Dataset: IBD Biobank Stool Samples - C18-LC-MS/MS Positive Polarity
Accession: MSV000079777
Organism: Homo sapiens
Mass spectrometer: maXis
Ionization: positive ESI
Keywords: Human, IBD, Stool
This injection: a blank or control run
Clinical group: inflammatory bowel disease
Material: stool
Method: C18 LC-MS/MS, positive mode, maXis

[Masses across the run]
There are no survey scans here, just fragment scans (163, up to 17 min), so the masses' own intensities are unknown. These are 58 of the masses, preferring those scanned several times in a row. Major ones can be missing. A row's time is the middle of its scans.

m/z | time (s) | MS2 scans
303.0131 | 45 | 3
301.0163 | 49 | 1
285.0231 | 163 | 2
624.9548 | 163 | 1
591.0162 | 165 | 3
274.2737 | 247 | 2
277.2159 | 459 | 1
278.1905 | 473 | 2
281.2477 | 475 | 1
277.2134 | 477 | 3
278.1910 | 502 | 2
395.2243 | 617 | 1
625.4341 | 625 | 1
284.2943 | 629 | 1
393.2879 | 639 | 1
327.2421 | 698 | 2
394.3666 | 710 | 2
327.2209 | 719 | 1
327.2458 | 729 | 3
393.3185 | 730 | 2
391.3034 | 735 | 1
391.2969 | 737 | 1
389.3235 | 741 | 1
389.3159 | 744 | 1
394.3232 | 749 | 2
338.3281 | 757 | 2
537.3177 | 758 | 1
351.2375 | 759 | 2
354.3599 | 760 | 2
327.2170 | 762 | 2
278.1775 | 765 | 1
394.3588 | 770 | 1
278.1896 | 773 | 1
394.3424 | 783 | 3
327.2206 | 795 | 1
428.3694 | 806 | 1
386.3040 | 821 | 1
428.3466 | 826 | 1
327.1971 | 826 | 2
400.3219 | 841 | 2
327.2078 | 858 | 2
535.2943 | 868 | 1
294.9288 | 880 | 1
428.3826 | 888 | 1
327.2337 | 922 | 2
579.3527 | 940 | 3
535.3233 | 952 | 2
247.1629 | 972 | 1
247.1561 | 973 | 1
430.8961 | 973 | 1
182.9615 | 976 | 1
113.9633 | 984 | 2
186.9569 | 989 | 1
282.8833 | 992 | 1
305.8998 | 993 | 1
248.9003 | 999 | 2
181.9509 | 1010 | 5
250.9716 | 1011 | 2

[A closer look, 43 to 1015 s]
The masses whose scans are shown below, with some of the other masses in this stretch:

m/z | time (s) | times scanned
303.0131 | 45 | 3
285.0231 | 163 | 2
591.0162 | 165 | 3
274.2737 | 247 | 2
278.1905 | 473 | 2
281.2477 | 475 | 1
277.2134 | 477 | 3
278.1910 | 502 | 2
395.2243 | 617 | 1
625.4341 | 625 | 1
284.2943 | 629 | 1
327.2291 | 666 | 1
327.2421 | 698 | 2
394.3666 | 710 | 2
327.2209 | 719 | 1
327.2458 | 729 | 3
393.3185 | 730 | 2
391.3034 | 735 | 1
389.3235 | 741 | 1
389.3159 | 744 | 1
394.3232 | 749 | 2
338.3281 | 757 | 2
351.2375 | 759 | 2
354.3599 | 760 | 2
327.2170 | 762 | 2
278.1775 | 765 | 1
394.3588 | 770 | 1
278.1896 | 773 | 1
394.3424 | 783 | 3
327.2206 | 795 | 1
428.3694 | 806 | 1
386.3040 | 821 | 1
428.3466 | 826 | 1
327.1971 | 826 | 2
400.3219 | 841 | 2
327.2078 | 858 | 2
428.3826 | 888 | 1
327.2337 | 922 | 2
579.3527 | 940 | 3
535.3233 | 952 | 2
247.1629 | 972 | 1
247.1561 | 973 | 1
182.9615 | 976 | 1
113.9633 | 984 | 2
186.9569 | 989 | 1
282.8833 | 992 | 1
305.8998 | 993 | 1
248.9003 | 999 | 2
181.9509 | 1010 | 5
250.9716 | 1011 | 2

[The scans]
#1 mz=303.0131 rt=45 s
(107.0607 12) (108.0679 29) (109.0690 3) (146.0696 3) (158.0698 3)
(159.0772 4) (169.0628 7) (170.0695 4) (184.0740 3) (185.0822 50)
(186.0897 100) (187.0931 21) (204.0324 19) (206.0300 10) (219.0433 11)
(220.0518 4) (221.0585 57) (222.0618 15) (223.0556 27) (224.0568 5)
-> Losses from the precursor: SO3 to 223.0556. Ranked ion formulas (unconfirmed): C10H12ClN4OS2+ 0.10; C12H13Cl2N2OS+ 0.08.

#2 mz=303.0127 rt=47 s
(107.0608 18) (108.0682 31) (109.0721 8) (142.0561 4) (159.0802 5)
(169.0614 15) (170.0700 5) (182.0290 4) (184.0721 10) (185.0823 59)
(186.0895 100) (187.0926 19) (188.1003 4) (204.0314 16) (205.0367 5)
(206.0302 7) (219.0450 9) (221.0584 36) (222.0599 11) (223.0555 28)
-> Losses from the precursor: SO3 to 223.0555. Ranked ion formulas (unconfirmed): C10H12ClN4OS2+ 0.10.

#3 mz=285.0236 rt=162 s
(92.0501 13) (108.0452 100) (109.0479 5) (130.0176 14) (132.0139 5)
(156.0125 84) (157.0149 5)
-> No annotation.

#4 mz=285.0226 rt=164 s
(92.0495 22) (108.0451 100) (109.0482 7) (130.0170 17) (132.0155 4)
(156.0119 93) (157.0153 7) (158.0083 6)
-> [M+H]+ of C10H9ClN4O2S, probably Sulfachloropyridazine, Nc1ccc(S(=O)(=O)Nc2ccc(Cl)nn2)cc1. Class: Benzene and substituted derivatives.
Peaks: 156.0119 C6H6NO2S+ from *S(=O)(=O)c1ccc(N)cc1; 130.0170 C4H5ClN3+ from *Nc1ccc(Cl)nn1; 108.0451 C6H6NO+; 92.0495 C6H6N+ from *c1ccc(N)cc1
Chance of each structure for C10H9ClN4O2S [M+H]+: 0.84 Sulfachloropyridazine, Nc1ccc(S(=O)(=O)Nc2ccc(Cl)nn2)cc1; 0.06 Sulfaclozine, Nc1ccc(S(=O)(=O)Nc2cncc(Cl)n2)cc1; 0.10 other

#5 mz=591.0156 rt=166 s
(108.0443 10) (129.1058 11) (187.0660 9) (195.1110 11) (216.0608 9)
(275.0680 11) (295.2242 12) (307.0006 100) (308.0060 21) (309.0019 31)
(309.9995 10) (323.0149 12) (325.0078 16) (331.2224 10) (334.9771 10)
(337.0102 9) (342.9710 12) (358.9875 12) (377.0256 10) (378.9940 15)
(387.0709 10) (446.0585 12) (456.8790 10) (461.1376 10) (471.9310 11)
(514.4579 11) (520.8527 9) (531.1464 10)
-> Appears at about the same time as scan 4, and the two masses fit one molecule, C10H9ClN4O2S, as [M+H]+ there and [2M+Na]+ here. So this ion is probably C20H18Cl2N8NaO4S2+.
Peaks: 108.0443 C6H6NO+

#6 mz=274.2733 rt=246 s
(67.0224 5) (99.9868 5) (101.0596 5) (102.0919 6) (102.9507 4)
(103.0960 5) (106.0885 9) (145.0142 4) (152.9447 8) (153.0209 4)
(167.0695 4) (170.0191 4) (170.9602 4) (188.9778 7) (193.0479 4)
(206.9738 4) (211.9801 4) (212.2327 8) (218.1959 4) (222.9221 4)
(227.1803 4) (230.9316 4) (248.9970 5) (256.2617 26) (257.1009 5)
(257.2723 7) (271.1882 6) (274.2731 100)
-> Composition C16H36NO2+; not identified further.

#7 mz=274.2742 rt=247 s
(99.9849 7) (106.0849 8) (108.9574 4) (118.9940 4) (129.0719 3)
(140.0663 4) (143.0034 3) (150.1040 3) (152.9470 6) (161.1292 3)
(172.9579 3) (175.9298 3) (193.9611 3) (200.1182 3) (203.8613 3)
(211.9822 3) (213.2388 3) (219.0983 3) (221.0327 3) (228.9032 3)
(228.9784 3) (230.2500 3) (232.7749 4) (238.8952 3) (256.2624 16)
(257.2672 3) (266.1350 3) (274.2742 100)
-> Ion formula probably C16H36NO2+.

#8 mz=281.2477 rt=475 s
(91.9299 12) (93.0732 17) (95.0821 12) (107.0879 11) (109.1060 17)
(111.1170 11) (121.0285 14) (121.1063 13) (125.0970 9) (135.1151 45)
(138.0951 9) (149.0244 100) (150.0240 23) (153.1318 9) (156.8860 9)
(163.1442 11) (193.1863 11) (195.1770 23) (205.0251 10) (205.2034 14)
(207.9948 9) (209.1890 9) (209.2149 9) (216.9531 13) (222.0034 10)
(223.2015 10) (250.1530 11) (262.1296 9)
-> Ion formula probably C18H33O2+. Much of the strong signal is not assigned to this ion.

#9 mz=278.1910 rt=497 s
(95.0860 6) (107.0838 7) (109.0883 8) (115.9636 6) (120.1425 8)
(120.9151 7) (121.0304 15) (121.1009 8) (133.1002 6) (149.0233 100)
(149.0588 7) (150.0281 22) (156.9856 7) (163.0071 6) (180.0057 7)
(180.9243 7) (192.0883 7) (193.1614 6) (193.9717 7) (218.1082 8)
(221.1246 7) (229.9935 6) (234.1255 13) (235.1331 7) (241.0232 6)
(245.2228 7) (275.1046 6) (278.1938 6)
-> No confident match or formula.

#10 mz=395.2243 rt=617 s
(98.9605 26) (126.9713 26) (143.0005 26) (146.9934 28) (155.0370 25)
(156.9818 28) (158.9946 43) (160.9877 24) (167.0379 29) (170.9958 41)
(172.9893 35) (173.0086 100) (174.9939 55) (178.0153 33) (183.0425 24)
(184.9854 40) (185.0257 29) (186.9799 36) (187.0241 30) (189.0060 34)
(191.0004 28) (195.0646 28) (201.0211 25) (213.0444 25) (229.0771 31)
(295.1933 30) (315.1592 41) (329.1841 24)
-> No annotation.

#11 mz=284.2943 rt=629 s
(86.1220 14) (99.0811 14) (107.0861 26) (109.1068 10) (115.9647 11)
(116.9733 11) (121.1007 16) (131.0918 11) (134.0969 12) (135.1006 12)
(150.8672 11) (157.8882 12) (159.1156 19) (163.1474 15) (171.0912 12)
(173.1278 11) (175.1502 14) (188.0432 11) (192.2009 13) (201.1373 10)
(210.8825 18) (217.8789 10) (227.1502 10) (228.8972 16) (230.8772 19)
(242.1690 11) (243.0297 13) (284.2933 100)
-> Ion formula probably C18H38NO+. Much of the strong signal is not assigned to this ion.

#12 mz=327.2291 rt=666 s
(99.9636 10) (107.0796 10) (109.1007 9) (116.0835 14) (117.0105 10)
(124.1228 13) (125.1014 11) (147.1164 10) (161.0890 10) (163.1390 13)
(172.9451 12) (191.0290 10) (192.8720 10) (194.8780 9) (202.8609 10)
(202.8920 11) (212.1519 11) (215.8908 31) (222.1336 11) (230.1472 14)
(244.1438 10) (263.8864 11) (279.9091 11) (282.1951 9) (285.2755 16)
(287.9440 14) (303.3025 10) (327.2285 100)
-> Unassigned.

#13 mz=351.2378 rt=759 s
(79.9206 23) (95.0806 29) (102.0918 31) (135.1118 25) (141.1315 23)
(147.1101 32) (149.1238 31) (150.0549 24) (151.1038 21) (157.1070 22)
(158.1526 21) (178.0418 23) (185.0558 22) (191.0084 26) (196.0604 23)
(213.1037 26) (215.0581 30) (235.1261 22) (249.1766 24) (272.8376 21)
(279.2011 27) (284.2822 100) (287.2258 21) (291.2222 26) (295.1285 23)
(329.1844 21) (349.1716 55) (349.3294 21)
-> Not annotated.

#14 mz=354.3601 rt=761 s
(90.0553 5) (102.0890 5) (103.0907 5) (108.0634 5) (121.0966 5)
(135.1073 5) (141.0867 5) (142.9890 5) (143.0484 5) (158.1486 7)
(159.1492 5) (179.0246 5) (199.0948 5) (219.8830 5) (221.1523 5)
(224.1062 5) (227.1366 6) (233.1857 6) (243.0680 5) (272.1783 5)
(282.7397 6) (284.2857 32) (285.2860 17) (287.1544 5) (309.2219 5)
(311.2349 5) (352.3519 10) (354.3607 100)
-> Unknown.

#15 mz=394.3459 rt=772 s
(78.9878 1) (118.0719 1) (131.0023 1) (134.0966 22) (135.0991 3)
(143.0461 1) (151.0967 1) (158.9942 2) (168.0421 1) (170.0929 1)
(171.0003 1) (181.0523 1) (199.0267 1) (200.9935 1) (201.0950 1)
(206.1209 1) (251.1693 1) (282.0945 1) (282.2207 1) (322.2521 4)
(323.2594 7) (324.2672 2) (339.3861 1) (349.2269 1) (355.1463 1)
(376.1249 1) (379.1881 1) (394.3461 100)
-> Ion formula probably C28H44N+. This spectrum alone may not be enough to confirm it.
Peaks: 394.3461 C28H44N+ precursor; 324.2672 C23H34N+ (C5H10 lost); 323.2594 C23H33N+•; 322.2521 C23H32N+ (C5H12 lost); 282.2207 C20H28N+; 134.0966 C9H12N+
Chance of each structure for C28H43N [M+H]+: 0.26 DODPA, CC(C)(C)CC(C)(C)c1ccc(Nc2ccc(C(C)(C)CC(C)(C)C)cc2)cc1; 0.07 CCCCCC(C)(C)c1ccc(Nc2ccc(C(C)(C)CCCCC)cc2)cc1; 0.67 other

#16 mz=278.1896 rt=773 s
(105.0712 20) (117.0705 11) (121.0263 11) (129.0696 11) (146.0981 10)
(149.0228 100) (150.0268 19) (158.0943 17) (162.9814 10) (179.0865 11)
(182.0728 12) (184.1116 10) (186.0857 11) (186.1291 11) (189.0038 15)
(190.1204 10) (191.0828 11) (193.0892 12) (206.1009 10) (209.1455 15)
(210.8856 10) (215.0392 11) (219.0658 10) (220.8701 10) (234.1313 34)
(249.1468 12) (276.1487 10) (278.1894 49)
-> Ion formula probably C20H24N+. Much of the strong signal is not assigned to this ion.

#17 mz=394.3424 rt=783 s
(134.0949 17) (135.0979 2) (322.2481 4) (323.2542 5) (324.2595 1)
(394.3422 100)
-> Ranked ion formulas (unconfirmed): C23H44N3O2+ 0.19.

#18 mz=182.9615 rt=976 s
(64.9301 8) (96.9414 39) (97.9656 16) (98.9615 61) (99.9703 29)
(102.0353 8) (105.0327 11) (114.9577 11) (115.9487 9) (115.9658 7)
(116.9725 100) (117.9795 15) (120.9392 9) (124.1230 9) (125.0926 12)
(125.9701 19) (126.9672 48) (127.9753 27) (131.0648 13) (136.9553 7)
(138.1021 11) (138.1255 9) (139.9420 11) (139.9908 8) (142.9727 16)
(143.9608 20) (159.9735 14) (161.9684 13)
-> Reads as inorganic or metal-containing ion.

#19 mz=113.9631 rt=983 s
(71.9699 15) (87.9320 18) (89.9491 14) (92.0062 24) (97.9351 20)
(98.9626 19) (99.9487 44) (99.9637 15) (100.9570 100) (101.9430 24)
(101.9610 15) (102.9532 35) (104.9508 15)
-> Reads as inorganic or metal-containing ion.

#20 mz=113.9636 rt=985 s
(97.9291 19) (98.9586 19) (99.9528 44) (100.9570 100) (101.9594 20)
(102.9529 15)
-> Reads as inorganic or metal-containing ion.

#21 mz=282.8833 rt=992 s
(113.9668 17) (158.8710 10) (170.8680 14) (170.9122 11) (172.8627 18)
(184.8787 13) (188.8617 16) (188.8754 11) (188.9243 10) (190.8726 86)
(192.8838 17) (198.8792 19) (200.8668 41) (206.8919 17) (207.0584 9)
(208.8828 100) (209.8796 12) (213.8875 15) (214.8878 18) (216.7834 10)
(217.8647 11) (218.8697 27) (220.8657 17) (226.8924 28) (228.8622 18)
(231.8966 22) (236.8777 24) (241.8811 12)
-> Reads as inorganic or metal-containing ion.

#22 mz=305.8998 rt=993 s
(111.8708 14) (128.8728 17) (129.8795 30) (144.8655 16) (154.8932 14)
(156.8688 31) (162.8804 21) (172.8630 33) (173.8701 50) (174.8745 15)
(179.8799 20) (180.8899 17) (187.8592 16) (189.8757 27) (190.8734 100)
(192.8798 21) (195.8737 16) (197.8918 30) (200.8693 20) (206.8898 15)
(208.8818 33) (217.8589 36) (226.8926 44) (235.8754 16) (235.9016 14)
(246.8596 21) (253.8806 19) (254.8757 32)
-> Reads as inorganic or metal-containing ion.

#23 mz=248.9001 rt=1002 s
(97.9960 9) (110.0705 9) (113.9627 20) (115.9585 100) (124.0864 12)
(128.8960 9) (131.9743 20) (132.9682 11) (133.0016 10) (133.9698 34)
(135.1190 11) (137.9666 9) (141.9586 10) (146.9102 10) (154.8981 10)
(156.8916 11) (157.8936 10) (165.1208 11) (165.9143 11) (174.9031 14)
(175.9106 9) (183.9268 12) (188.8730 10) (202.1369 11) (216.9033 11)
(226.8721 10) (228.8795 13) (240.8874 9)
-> Reads as inorganic or metal-containing ion. A better scan would help confirm this.

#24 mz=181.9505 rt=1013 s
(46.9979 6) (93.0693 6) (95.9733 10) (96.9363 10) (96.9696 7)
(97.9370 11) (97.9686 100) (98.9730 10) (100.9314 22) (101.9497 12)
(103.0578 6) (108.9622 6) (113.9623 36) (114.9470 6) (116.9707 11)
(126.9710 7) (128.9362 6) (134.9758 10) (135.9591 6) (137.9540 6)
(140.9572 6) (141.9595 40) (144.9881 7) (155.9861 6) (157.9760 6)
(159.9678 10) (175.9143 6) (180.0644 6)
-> Reads as inorganic or metal-containing ion.

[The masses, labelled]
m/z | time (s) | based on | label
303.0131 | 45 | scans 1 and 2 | unknown
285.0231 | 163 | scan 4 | likely Sulfachloropyridazine, C10H9ClN4O2S [M+H]+, often an added standard
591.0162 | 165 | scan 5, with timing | probably [2M+Na]+ of the molecule that gives 285.0231 (likely Sulfachloropyridazine), often an added standard
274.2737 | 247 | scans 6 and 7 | probably C16H36NO2+
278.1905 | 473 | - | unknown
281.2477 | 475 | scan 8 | tentatively C18H33O2+ (the spectrum may be mixed)
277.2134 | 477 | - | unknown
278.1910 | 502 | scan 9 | unknown
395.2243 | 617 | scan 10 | unknown
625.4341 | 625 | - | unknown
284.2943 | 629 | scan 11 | tentatively C18H38NO+ (the spectrum may be mixed)
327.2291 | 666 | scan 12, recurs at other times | unknown (perhaps background, or a peak's tail)
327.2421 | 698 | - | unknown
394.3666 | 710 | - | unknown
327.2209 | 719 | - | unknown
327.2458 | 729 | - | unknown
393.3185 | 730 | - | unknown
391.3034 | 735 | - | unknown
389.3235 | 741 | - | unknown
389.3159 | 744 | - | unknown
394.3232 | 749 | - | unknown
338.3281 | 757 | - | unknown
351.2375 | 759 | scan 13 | unknown
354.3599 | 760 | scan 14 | unknown
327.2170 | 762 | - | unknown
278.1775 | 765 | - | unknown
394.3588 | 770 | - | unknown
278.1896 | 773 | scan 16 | tentatively C20H24N+ (the spectrum may be mixed)
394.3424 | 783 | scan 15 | tentatively C28H44N+
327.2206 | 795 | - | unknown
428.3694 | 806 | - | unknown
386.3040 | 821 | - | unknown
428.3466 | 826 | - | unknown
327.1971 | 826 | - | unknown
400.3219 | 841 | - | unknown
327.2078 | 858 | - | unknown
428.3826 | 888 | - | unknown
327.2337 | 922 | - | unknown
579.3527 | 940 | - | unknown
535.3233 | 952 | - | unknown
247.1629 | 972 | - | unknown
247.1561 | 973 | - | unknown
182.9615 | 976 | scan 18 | probably an inorganic or metal-containing ion
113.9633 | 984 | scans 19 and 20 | probably an inorganic or metal-containing ion
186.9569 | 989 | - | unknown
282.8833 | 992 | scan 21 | probably an inorganic or metal-containing ion
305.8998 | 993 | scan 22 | probably an inorganic or metal-containing ion
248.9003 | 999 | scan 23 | probably an inorganic or metal-containing ion
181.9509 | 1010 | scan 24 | probably an inorganic or metal-containing ion
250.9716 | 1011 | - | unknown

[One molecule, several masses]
- At 163 s, 2 masses probably come from one molecule, likely Sulfachloropyridazine (C10H9ClN4O2S), often an added standard: 285.0231 [M+H]+ and 591.0162 [2M+Na]+.